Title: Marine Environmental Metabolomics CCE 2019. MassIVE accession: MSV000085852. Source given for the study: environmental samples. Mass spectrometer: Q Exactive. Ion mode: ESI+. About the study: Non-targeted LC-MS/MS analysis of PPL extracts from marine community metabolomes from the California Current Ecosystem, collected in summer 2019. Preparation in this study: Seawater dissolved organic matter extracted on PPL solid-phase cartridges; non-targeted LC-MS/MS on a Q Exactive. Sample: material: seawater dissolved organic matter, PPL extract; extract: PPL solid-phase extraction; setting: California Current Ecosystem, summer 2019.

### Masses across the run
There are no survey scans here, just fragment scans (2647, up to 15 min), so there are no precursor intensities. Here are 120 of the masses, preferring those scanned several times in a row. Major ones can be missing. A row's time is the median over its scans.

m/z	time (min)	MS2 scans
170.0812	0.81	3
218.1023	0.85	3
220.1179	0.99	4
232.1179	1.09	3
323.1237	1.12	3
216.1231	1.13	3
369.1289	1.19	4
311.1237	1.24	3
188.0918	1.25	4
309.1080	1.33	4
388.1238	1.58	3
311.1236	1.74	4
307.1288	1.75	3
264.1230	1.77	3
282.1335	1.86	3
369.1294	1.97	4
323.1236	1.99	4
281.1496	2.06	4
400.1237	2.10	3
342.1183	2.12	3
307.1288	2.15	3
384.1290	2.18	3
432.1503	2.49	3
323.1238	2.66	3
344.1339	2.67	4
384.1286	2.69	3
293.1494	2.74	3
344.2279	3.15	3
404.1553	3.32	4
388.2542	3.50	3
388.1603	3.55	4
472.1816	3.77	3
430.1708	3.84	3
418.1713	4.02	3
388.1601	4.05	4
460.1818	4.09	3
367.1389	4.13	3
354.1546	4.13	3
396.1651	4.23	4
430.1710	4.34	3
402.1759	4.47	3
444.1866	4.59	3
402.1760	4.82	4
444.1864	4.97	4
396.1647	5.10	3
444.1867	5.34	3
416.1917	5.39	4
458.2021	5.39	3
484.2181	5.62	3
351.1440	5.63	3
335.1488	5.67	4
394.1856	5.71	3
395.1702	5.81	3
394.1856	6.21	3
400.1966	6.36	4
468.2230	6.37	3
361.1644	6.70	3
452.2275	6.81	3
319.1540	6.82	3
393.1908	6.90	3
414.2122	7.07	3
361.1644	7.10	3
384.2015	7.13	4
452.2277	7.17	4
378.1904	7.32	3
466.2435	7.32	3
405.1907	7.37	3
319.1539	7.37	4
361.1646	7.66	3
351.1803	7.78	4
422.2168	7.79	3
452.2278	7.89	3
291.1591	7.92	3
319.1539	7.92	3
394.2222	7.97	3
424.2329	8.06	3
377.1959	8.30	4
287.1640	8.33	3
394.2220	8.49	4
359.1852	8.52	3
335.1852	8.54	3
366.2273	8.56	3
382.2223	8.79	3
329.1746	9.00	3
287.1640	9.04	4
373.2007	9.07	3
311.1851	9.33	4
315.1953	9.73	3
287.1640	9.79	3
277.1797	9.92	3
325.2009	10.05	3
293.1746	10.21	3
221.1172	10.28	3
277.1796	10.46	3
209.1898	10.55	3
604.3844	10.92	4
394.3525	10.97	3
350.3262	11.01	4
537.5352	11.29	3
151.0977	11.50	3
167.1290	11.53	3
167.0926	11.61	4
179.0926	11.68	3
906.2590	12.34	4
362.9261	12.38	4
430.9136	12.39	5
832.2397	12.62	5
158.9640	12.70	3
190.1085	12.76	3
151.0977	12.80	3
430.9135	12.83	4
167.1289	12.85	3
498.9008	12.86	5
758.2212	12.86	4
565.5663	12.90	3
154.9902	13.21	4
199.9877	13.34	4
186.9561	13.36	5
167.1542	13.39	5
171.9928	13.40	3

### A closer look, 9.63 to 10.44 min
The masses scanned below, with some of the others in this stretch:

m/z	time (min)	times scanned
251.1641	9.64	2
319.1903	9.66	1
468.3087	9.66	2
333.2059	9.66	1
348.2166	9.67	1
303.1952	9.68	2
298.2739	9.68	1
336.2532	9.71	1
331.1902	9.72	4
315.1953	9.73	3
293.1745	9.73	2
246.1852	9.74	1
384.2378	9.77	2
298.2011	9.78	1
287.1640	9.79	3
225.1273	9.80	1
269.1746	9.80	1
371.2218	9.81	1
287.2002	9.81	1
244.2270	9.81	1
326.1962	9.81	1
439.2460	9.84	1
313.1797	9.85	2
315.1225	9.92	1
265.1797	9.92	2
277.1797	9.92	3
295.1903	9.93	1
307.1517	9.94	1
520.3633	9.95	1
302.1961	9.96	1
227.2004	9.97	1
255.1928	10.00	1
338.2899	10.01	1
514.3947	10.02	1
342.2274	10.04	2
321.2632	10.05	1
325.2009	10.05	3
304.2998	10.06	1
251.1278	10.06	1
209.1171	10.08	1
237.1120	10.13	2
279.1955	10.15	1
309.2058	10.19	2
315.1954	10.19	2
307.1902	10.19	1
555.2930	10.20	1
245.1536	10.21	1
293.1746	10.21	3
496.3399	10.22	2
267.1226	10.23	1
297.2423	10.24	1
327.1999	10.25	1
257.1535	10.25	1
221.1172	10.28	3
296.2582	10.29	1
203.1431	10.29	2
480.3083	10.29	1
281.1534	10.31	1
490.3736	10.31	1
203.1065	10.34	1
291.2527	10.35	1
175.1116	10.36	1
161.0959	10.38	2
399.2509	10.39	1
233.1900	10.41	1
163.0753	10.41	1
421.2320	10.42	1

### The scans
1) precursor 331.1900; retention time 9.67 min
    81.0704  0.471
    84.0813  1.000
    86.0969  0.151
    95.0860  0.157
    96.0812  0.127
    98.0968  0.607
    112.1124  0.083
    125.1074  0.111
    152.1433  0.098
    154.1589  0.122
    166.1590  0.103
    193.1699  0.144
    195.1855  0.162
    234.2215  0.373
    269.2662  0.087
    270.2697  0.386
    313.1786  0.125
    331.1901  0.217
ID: Low-mass fragments fit 166.1590 C11H20N+, 154.1589 C10H20N+, 152.1433 C10H18N+, 125.1074 C7H13N2+, 112.1124 C7H14N+, 98.0968 C6H12N+, 96.0812 C6H10N+, 95.0860 C7H11+, 86.0969 C5H12N+, 84.0813 C5H10N+, 81.0704 C6H9+. Formula: undetermined. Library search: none.

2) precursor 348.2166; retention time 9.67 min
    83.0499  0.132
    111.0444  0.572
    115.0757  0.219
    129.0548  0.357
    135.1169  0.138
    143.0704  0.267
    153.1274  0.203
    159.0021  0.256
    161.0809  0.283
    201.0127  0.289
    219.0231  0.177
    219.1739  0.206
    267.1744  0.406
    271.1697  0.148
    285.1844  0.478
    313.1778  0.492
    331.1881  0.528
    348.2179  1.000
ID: Ion C20H30NO4+, likely [M+NH4]+ of C20H26O4; structure open.
Peak formulas, by exact mass: 83.0499 = C5H7O+ | 111.0444 = C6H7O2+ | 115.0757 = C6H11O2+ | 129.0548 = C6H9O3+ | 135.1169 = C10H15+ | 143.0704 = C7H11O3+ | 153.1274 = C10H17O+ | 161.0809 = C7H13O4+ | 267.1744 = C19H23O+ | 271.1697 = C18H23O2+ (loss of C2H7NO2) | 348.2179 = C20H30NO4+ (precursor)

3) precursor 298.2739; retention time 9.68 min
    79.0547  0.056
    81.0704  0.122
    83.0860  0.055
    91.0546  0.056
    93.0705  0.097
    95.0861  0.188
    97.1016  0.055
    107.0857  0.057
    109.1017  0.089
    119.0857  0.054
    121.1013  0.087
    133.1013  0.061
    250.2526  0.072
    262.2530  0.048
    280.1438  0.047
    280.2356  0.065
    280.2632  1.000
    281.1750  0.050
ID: Ion C18H36NO2+, likely [M+H]+ of C18H35NO2; structure open.
Peak formulas, by exact mass: 79.0547 = C6H7+ | 81.0704 = C6H9+ | 83.0860 = C6H11+ | 91.0546 = C7H7+ | 93.0705 = C7H9+ | 95.0861 = C7H11+ | 97.1016 = C7H13+ | 107.0857 = C8H11+ | 109.1017 = C8H13+ | 119.0857 = C9H11+ | 121.1013 = C9H13+ | 133.1013 = C10H13+ | 262.2530 = C18H32N+ (loss of 2 H2O) | 280.2632 = C18H34NO+ (loss of H2O)

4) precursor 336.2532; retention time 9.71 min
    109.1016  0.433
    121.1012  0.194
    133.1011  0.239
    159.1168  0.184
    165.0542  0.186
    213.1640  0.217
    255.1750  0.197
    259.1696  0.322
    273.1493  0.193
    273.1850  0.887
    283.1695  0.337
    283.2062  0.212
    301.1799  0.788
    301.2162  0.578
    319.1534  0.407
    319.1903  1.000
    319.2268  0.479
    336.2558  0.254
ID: Ion C20H34NO3+, likely [M+NH4]+ of C20H30O3; structure open.
Peak formulas, by exact mass: 109.1016 = C8H13+ | 121.1012 = C9H13+ | 133.1011 = C10H13+ | 159.1168 = C12H15+ | 165.0542 = C9H9O3+ | 255.1750 = C18H23O+ | 259.1696 = C17H23O2+ | 273.1850 = C18H25O2+ | 283.2062 = C20H27O+ (loss of 2 H2O + NH3) | 301.2162 = C20H29O2+ (loss of H2O + NH3) | 319.2268 = C20H31O3+ (loss of NH3) | 336.2558 = C20H34NO3+ (precursor)

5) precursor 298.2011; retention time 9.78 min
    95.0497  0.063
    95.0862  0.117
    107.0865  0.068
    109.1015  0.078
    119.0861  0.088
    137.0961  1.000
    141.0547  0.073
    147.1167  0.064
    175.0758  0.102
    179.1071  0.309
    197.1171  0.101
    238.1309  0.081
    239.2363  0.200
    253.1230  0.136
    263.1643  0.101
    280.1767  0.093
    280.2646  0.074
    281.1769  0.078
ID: Ion C16H28NO4+, likely [M+NH4]+ of C16H24O4; structure open.
Peak formulas, by exact mass: 95.0497 = C6H7O+ | 95.0862 = C7H11+ | 107.0865 = C8H11+ | 109.1015 = C8H13+ | 119.0861 = C9H11+ | 137.0961 = C9H13O+ | 141.0547 = C7H9O3+ | 147.1167 = C11H15+ | 179.1071 = C11H15O2+ | 197.1171 = C11H17O3+ | 263.1643 = C16H23O3+ (loss of H2O + NH3)

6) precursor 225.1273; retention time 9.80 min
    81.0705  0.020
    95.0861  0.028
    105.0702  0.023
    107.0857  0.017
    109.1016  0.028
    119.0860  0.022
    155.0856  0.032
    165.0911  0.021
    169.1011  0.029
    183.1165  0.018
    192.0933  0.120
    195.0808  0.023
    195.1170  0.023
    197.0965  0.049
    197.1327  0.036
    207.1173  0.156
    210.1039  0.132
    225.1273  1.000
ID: The ion is C16H17O+.
Peak formulas, by exact mass: 81.0705 = C6H9+ | 95.0861 = C7H11+ | 105.0702 = C8H9+ | 107.0857 = C8H11+ | 109.1016 = C8H13+ | 119.0860 = C9H11+ | 155.0856 = C12H11+ (loss of C4H6O) | 169.1011 = C13H13+ (loss of C3H4O) | 183.1165 = C14H15+ (loss of C2H2O) | 192.0933 = C15H12+• | 195.0808 = C14H11O+ (loss of C2H6) | 195.1170 = C15H15+ (loss of CH2O) | 197.0965 = C14H13O+ (loss of C2H4) | 197.1327 = C15H17+ (loss of CO) | 207.1173 = C16H15+ (loss of H2O) | 210.1039 = C15H14O+• | 225.1273 = C16H17O+ (precursor)

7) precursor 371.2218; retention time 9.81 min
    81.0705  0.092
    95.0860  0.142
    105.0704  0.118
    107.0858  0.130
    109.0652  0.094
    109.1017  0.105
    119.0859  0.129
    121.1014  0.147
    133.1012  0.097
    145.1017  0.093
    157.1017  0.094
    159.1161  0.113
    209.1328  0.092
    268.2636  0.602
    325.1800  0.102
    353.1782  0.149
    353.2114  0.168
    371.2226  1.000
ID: Tentative composition C23H31O4+.
Peak formulas, by exact mass: 81.0705 = C6H9+ | 95.0860 = C7H11+ | 105.0704 = C8H9+ | 107.0858 = C8H11+ | 109.0652 = C7H9O+ | 109.1017 = C8H13+ | 119.0859 = C9H11+ | 121.1014 = C9H13+ | 133.1012 = C10H13+ | 209.1328 = C16H17+ | 325.1800 = C21H25O3+ (loss of C2H6O) | 353.2114 = C23H29O3+ (loss of H2O) | 371.2226 = C23H31O4+ (precursor)

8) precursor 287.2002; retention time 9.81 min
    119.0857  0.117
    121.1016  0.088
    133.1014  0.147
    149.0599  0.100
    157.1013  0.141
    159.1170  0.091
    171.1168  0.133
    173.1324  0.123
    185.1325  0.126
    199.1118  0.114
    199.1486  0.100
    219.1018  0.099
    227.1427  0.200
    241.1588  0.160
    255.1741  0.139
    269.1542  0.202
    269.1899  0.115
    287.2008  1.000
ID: The ion is C19H27O2+.
Peak formulas, by exact mass: 119.0857 = C9H11+ | 121.1016 = C9H13+ | 133.1014 = C10H13+ | 149.0599 = C9H9O2+ | 159.1170 = C12H15+ | 171.1168 = C13H15+ | 173.1324 = C13H17+ | 185.1325 = C14H17+ | 199.1118 = C14H15O+ (loss of C5H12O) | 199.1486 = C15H19+ (loss of C4H8O2) | 227.1427 = C16H19O+ (loss of C3H8O) | 241.1588 = C17H21O+ (loss of C2H6O) | 255.1741 = C18H23O+ (loss of CH4O) | 269.1899 = C19H25O+ (loss of H2O) | 287.2008 = C19H27O2+ (precursor)

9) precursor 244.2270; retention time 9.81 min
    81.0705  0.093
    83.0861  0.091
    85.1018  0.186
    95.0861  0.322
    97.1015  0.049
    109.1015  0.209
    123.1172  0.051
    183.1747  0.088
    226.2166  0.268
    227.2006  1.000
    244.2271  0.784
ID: Tentatively N-lauroylethanolamine, CCCCCCCCCCCC(=O)NCCO or a related isomer (C14H29NO2, [M+H]+). Class: Organonitrogen compounds.
Peak formulas, by exact mass: 81.0705 = C6H9+ | 83.0861 = C6H11+ | 85.1018 = C6H13+ | 95.0861 = C7H11+ | 97.1015 = C7H13+ | 109.1015 = C8H13+ | 123.1172 = C9H15+ | 183.1747 = C12H23O+ (loss of C2H7NO) | 226.2166 = C14H28NO+ (loss of H2O) | 227.2006 = C14H27O2+ (loss of NH3) | 244.2271 = C14H30NO2+ (precursor)

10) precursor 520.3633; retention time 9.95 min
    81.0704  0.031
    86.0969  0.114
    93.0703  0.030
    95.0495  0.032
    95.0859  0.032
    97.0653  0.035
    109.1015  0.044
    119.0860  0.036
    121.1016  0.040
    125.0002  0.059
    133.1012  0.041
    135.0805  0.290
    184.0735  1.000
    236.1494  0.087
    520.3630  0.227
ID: Precursor ion composition C30H50NO6+; no structure assigned.
Peak formulas, by exact mass: 86.0969 = C5H12N+ | 109.1015 = C8H13+ | 121.1016 = C9H13+ | 133.1012 = C10H13+ | 135.0805 = C9H11O+ | 236.1494 = C10H22NO5+ | 520.3630 = C30H50NO6+ (precursor)

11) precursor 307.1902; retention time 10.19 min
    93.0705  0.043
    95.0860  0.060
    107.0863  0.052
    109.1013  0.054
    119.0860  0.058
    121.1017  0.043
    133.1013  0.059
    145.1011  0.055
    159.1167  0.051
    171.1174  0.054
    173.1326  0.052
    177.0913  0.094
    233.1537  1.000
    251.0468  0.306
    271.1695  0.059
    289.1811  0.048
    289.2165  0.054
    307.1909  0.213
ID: The ion is C18H27O4+.
Peak formulas, by exact mass: 93.0705 = C7H9+ | 95.0860 = C7H11+ | 107.0863 = C8H11+ | 109.1013 = C8H13+ | 119.0860 = C9H11+ | 121.1017 = C9H13+ | 133.1013 = C10H13+ | 159.1167 = C12H15+ | 171.1174 = C13H15+ | 173.1326 = C13H17+ | 177.0913 = C11H13O2+ | 233.1537 = C15H21O2+ (loss of C3H6O2) | 271.1695 = C18H23O2+ (loss of 2 H2O) | 289.1811 = C18H25O3+ (loss of H2O) | 307.1909 = C18H27O4+ (precursor)

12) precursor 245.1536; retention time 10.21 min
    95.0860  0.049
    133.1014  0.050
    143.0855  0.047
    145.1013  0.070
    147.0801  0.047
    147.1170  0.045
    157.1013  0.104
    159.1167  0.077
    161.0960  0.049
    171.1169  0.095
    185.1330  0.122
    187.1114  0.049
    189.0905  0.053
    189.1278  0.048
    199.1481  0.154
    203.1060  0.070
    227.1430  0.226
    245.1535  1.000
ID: The ion is C16H21O2+.
Peak formulas, by exact mass: 95.0860 = C7H11+ | 133.1014 = C10H13+ | 143.0855 = C11H11+ | 147.0801 = C10H11O+ (loss of C6H10O) | 147.1170 = C11H15+ (loss of C5H6O2) | 159.1167 = C12H15+ (loss of C4H6O2) | 161.0960 = C11H13O+ (loss of C5H8O) | 171.1169 = C13H15+ (loss of C3H6O2) | 185.1330 = C14H17+ (loss of C2H4O2) | 187.1114 = C13H15O+ (loss of C3H6O) | 189.1278 = C13H17O+ (loss of C3H4O) | 199.1481 = C15H19+ (loss of CH2O2) | 227.1430 = C16H19O+ (loss of H2O) | 245.1535 = C16H21O2+ (precursor)

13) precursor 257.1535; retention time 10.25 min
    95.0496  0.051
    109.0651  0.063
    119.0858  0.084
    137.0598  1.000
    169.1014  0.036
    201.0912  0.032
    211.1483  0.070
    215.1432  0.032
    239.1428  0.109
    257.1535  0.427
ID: The ion is C17H21O2+.
Peak formulas, by exact mass: 95.0496 = C6H7O+ | 109.0651 = C7H9O+ | 119.0858 = C9H11+ | 137.0598 = C8H9O2+ | 211.1483 = C16H19+ (loss of CH2O2) | 239.1428 = C17H19O+ (loss of H2O) | 257.1535 = C17H21O2+ (precursor)

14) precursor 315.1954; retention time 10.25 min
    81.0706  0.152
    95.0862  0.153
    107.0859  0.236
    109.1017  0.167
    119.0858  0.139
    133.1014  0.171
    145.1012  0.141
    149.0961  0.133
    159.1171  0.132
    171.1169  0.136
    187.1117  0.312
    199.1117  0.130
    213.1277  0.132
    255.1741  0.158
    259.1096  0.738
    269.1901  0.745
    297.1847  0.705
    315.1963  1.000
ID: The ion is C20H27O3+. Possibly formed in the source.
Peak formulas, by exact mass: 81.0706 = C6H9+ | 95.0862 = C7H11+ | 107.0859 = C8H11+ | 109.1017 = C8H13+ | 119.0858 = C9H11+ | 133.1014 = C10H13+ | 149.0961 = C10H13O+ | 159.1171 = C12H15+ | 171.1169 = C13H15+ | 187.1117 = C13H15O+ | 199.1117 = C14H15O+ | 213.1277 = C15H17O+ | 255.1741 = C18H23O+ (loss of C2H4O2) | 269.1901 = C19H25O+ (loss of CH2O2) | 297.1847 = C20H25O2+ (loss of H2O) | 315.1963 = C20H27O3+ (precursor)

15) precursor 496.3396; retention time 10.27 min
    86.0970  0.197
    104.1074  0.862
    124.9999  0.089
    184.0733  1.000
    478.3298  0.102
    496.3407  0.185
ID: Fragments are those of a lysophosphatidylcholine. Mass fits LPC 16:0, C24H50NO7P, as [M+H]+.
Peak formulas, by exact mass: 86.0970 = C5H12N+ | 104.1074 = C5H14NO+ | 124.9999 = C2H6O4P+ | 184.0733 = C5H15NO4P+ | 478.3298 = C24H49NO6P+ (loss of H2O) | 496.3407 = C24H51NO7P+ (precursor)

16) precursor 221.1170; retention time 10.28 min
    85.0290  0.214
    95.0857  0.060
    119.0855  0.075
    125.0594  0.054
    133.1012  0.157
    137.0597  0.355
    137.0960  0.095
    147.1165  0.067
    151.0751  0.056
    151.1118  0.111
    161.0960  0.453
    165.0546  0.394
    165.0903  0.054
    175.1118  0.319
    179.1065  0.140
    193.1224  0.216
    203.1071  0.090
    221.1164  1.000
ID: The ion is C13H17O3+.
Peak formulas, by exact mass: 85.0290 = C4H5O2+ | 95.0857 = C7H11+ | 119.0855 = C9H11+ | 125.0594 = C7H9O2+ (loss of C6H8O) | 133.1012 = C10H13+ (loss of C3H4O3) | 137.0597 = C8H9O2+ (loss of C5H8O) | 137.0960 = C9H13O+ (loss of C4H4O2) | 147.1165 = C11H15+ (loss of C2H2O3) | 151.0751 = C9H11O2+ (loss of C4H6O) | 151.1118 = C10H15O+ (loss of C3H2O2) | 161.0960 = C11H13O+ (loss of C2H4O2) | 165.0546 = C9H9O3+ (loss of C4H8) | 175.1118 = C12H15O+ (loss of CH2O2) | 179.1065 = C11H15O2+ (loss of C2H2O) | 193.1224 = C12H17O2+ (loss of CO) | 203.1071 = C13H15O2+ (loss of H2O) | 221.1164 = C13H17O3+ (precursor)

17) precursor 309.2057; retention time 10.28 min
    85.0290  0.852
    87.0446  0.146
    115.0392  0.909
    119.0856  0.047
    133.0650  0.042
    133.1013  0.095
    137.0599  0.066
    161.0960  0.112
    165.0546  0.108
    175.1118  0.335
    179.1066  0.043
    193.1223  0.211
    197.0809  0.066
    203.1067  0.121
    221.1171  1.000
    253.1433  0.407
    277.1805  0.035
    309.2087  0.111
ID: The ion is C18H29O4+.
Peak formulas, by exact mass: 85.0290 = C4H5O2+ | 87.0446 = C4H7O2+ | 115.0392 = C5H7O3+ | 119.0856 = C9H11+ | 133.0650 = C9H9O+ | 133.1013 = C10H13+ | 137.0599 = C8H9O2+ | 161.0960 = C11H13O+ | 165.0546 = C9H9O3+ | 175.1118 = C12H15O+ | 179.1066 = C11H15O2+ | 193.1223 = C12H17O2+ | 197.0809 = C10H13O4+ | 221.1171 = C13H17O3+ (loss of C5H12O) | 253.1433 = C14H21O4+ (loss of C4H8) | 309.2087 = C18H29O4+ (precursor)

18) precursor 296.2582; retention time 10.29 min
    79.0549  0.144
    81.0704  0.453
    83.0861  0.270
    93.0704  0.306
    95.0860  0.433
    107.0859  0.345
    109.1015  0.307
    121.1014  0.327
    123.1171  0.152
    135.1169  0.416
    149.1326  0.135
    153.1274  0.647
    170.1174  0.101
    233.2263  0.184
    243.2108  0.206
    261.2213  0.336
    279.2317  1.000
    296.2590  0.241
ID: The ion is C18H34NO2+.
Peak formulas, by exact mass: 79.0549 = C6H7+ | 81.0704 = C6H9+ | 83.0861 = C6H11+ | 93.0704 = C7H9+ | 95.0860 = C7H11+ | 107.0859 = C8H11+ | 109.1015 = C8H13+ | 121.1014 = C9H13+ | 123.1171 = C9H15+ | 135.1169 = C10H15+ | 149.1326 = C11H17+ | 153.1274 = C10H17O+ | 170.1174 = C9H16NO2+ | 233.2263 = C17H29+ (loss of CH5NO2) | 243.2108 = C18H27+ (loss of 2 H2O + NH3) | 261.2213 = C18H29O+ (loss of H2O + NH3) | 279.2317 = C18H31O2+ (loss of NH3) | 296.2590 = C18H34NO2+ (precursor)

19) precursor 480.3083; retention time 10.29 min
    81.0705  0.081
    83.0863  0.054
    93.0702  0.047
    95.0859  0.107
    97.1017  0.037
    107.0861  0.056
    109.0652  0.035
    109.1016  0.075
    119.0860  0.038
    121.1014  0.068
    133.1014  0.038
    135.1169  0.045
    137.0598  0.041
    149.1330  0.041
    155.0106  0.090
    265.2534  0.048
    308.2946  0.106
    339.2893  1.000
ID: LPE 18:1, C23H46NO7P, [M+H]+; lysophosphatidylethanolamine by its class-specific fragments.
Peak formulas, by exact mass: 81.0705 = C6H9+ | 83.0863 = C6H11+ | 93.0702 = C7H9+ | 95.0859 = C7H11+ | 107.0861 = C8H11+ | 109.1016 = C8H13+ | 121.1014 = C9H13+ | 135.1169 = C10H15+ | 137.0598 = C8H9O2+ | 149.1330 = C11H17+ | 155.0106 = C3H8O5P+ | 265.2534 = C18H33O+ | 308.2946 = C20H38NO+ | 339.2893 = C21H39O3+

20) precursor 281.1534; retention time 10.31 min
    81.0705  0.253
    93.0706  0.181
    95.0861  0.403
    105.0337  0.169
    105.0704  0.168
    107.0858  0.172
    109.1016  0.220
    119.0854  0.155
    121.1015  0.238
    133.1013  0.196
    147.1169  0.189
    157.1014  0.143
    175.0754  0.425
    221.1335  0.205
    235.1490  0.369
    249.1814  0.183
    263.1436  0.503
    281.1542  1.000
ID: The ion is C19H21O2+.
Peak formulas, by exact mass: 81.0705 = C6H9+ | 93.0706 = C7H9+ | 95.0861 = C7H11+ | 105.0337 = C7H5O+ | 105.0704 = C8H9+ | 107.0858 = C8H11+ | 109.1016 = C8H13+ | 119.0854 = C9H11+ | 121.1015 = C9H13+ | 133.1013 = C10H13+ | 147.1169 = C11H15+ | 175.0754 = C11H11O2+ | 221.1335 = C17H17+ (loss of C2H4O2) | 235.1490 = C18H19+ (loss of CH2O2) | 263.1436 = C19H19O+ (loss of H2O) | 281.1542 = C19H21O2+ (precursor)

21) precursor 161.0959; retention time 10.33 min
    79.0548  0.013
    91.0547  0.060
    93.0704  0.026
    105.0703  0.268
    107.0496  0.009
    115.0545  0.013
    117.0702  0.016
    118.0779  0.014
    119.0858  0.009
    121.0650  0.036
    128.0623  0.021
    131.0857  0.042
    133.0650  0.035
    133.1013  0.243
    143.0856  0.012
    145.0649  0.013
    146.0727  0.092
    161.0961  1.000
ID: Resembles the [M+H]+ spectrum of 4-Phenyl-3-buten-2-one (CC(=O)C=Cc1ccccc1, m/z 147.0804); the precursor differs by +CH2. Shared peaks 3, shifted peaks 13. Ion C11H13O+, neutral C11H12O. Most simply one more CH2 (methylated form or homolog), position undetermined. The formula is firmer than the structure.
Peak formulas, by exact mass: 79.0548 = C6H7+ (loss of C5H6O) | 91.0547 = C7H7+ (loss of C4H6O) | 93.0704 = C7H9+ (loss of C4H4O) | 105.0703 = C8H9+ (loss of C3H4O) | 107.0496 = C7H7O+ (loss of C4H6) | 115.0545 = C9H7+ (loss of C2H6O) | 117.0702 = C9H9+ (loss of C2H4O) | 119.0858 = C9H11+ (loss of C2H2O) | 121.0650 = C8H9O+ (loss of C3H4) | 131.0857 = C10H11+ (loss of CH2O) | 133.1013 = C10H13+ (loss of CO) | 143.0856 = C11H11+ (loss of H2O) | 145.0649 = C10H9O+ (loss of CH4) | 146.0727 = C10H10O+• | 161.0961 = C11H13O+ (precursor)

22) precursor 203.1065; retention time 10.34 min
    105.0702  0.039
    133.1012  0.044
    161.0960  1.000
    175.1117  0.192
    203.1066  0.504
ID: The ion is C13H15O2+.
Peak formulas, by exact mass: 133.1012 = C10H13+ (loss of C3H2O2) | 161.0960 = C11H13O+ (loss of C2H2O) | 175.1117 = C12H15O+ (loss of CO) | 203.1066 = C13H15O2+ (precursor)

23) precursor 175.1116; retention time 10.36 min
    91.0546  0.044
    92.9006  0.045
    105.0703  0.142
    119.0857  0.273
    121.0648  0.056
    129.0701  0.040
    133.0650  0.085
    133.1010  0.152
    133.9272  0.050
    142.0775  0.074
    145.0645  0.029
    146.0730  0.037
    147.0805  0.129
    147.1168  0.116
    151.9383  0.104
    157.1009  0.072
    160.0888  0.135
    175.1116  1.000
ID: The ion is C12H15O+.
Peak formulas, by exact mass: 91.0546 = C7H7+ (loss of C5H8O) | 105.0703 = C8H9+ (loss of C4H6O) | 119.0857 = C9H11+ (loss of C3H4O) | 121.0648 = C8H9O+ (loss of C4H6) | 129.0701 = C10H9+ (loss of C2H6O) | 133.0650 = C9H9O+ (loss of C3H6) | 133.1010 = C10H13+ (loss of C2H2O) | 142.0775 = C11H10+• | 145.0645 = C10H9O+ (loss of C2H6) | 146.0730 = C10H10O+• | 147.0805 = C10H11O+ (loss of C2H4) | 147.1168 = C11H15+ (loss of CO) | 160.0888 = C11H12O+• | 175.1116 = C12H15O+ (precursor)

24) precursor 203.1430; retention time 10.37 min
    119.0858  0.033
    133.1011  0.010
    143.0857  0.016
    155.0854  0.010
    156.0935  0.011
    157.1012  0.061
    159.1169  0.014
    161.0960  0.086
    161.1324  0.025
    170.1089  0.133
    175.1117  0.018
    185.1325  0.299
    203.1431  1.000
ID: The ion is C14H19O+.
Peak formulas, by exact mass: 119.0858 = C9H11+ (loss of C5H8O) | 143.0857 = C11H11+ (loss of C3H8O) | 159.1169 = C12H15+ (loss of C2H4O) | 161.0960 = C11H13O+ (loss of C3H6) | 161.1324 = C12H17+ (loss of C2H2O) | 170.1089 = C13H14+• | 175.1117 = C12H15O+ (loss of C2H4) | 185.1325 = C14H17+ (loss of H2O) | 203.1431 = C14H19O+ (precursor)

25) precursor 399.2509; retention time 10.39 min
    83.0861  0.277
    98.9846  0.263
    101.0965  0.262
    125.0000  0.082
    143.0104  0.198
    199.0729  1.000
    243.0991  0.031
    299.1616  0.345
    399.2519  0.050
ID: Tri(butoxyethyl)phosphate, C18H39O7P, [M+H]+, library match (level 2). SMILES CCCCOCCOP(=O)(OCCOCCCC)OCCOCCCC. Class: Organic acids and derivatives / Organic phosphoric acids and derivatives.
Peak formulas, by exact mass: 83.0861 = C6H11+ | 98.9846 = H4O4P+ | 101.0965 = C6H13O+ | 125.0000 = C2H6O4P+ | 143.0104 = C2H8O5P+ | 199.0729 = C6H16O5P+ | 243.0991 = C8H20O6P+ | 399.2519 = C18H40O7P+ (precursor)

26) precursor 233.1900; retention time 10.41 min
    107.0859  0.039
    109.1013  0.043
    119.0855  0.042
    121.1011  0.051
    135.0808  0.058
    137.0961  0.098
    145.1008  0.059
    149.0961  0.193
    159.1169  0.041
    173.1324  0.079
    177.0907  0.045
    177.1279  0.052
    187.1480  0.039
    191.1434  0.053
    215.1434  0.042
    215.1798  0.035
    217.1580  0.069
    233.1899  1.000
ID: The ion is C16H25O+.
Peak formulas, by exact mass: 107.0859 = C8H11+ | 109.1013 = C8H13+ | 119.0855 = C9H11+ | 121.1011 = C9H13+ | 135.0808 = C9H11O+ (loss of C7H14) | 137.0961 = C9H13O+ (loss of C7H12) | 149.0961 = C10H13O+ (loss of C6H12) | 159.1169 = C12H15+ (loss of C4H10O) | 173.1324 = C13H17+ (loss of C3H8O) | 177.1279 = C12H17O+ (loss of C4H8) | 187.1480 = C14H19+ (loss of C2H6O) | 191.1434 = C13H19O+ (loss of C3H6) | 215.1798 = C16H23+ (loss of H2O) | 233.1899 = C16H25O+ (precursor)

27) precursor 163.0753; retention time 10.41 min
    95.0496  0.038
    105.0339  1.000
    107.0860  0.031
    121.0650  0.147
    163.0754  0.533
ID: The ion is C10H11O2+.
Peak formulas, by exact mass: 105.0339 = C7H5O+ (loss of C3H6O) | 121.0650 = C8H9O+ (loss of C2H2O) | 163.0754 = C10H11O2+ (precursor)

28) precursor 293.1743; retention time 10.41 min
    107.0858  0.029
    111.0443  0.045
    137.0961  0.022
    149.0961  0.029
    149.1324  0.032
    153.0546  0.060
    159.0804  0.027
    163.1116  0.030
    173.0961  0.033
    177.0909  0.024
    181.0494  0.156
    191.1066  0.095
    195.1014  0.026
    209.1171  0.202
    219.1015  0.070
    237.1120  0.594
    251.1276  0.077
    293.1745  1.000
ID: Ion C17H25O4+, likely [M+H]+ of C17H24O4; structure open.
Peak formulas, by exact mass: 107.0858 = C8H11+ | 111.0443 = C6H7O2+ | 149.0961 = C10H13O+ | 149.1324 = C11H17+ | 153.0546 = C8H9O3+ | 159.0804 = C11H11O+ | 163.1116 = C11H15O+ | 181.0494 = C9H9O4+ | 191.1066 = C12H15O2+ | 195.1014 = C11H15O3+ (loss of C6H10O) | 209.1171 = C12H17O3+ (loss of C5H8O) | 219.1015 = C13H15O3+ (loss of C4H10O) | 237.1120 = C13H17O4+ (loss of C4H8) | 251.1276 = C14H19O4+ (loss of C3H6) | 293.1745 = C17H25O4+ (precursor)

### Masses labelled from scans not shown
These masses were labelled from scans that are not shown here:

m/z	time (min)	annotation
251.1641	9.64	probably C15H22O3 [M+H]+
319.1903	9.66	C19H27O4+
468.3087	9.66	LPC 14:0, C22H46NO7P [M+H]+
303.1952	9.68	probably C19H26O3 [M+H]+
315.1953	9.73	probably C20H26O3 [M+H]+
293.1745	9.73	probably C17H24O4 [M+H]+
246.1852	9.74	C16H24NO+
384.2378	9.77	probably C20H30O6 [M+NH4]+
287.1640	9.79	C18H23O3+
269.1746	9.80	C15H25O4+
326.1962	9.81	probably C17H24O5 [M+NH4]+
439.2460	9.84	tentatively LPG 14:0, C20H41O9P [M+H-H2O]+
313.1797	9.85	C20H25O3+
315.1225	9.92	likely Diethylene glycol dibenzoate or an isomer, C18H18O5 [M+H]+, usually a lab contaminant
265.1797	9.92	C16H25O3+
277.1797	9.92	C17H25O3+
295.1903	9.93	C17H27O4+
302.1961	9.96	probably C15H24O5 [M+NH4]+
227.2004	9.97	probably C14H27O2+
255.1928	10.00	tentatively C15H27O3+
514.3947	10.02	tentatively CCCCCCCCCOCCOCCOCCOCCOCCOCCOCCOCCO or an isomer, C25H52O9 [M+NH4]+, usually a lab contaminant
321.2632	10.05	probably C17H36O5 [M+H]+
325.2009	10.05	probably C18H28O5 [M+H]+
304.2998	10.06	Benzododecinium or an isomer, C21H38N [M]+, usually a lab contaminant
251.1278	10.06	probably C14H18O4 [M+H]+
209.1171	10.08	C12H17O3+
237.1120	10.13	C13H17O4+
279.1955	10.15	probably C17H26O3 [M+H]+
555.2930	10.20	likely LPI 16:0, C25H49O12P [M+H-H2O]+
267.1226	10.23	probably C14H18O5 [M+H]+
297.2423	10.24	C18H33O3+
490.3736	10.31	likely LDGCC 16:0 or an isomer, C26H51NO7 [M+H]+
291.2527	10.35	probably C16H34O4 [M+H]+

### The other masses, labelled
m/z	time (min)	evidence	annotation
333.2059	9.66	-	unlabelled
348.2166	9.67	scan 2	probably C20H26O4 [M+NH4]+
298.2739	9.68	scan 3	probably C18H35NO2 [M+H]+
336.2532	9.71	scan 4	probably C20H30O3 [M+NH4]+
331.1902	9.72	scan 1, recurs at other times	unlabelled (perhaps background, or a peak's tail)
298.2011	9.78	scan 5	probably C16H24O4 [M+NH4]+
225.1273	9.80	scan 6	C16H17O+
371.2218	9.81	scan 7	tentatively C23H31O4+
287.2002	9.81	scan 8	C19H27O2+
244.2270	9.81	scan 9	tentatively N-lauroylethanolamine or an isomer, C14H29NO2 [M+H]+
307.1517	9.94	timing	probably [M+Na]+ of the molecule that gives 302.1961 (C15H24O5)
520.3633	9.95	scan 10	C30H50NO6+
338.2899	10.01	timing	probably [M+NH4]+ of the molecule that gives 321.2632 (C17H36O5)
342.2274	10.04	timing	probably [M+NH4]+ of the molecule that gives 325.2009 (C18H28O5)
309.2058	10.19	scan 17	C18H29O4+
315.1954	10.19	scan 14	C20H27O3+
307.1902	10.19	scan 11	C18H27O4+
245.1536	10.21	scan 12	C16H21O2+
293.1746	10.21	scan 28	probably C17H24O4 [M+H]+
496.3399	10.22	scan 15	LPC 16:0, C24H50NO7P [M+H]+
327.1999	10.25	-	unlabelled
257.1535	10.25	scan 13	C17H21O2+
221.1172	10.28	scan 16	C13H17O3+
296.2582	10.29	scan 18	C18H34NO2+
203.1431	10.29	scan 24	C14H19O+
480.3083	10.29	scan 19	LPE 18:1, C23H46NO7P [M+H]+
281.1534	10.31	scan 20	C19H21O2+
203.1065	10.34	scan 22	C13H15O2+
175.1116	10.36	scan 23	C12H15O+
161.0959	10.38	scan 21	probably C11H12O [M+H]+
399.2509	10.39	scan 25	putatively Tri(butoxyethyl)phosphate, C18H39O7P [M+H]+, usually a lab contaminant
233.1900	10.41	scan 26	C16H25O+
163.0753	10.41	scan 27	C10H11O2+
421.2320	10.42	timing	probably [M+Na]+ of the molecule that gives 399.2509 (putatively Tri(butoxyethyl)phosphate), usually a lab contaminant

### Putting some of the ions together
- At 9.96 min, 2 masses probably come from one molecule, C15H24O5: 302.1961 [M+NH4]+ and 307.1517 [M+Na]+.
- At 10.05 min, 2 masses probably come from one molecule, C17H36O5: 321.2632 [M+H]+ and 338.2899 [M+NH4]+.
- At 10.05 min, 2 masses probably come from one molecule, C18H28O5: 325.2009 [M+H]+ and 342.2274 [M+NH4]+.
- At 10.39 min, 2 masses probably come from one molecule, putatively Tri(butoxyethyl)phosphate (C18H39O7P), usually a lab contaminant: 399.2509 [M+H]+ and 421.2320 [M+Na]+.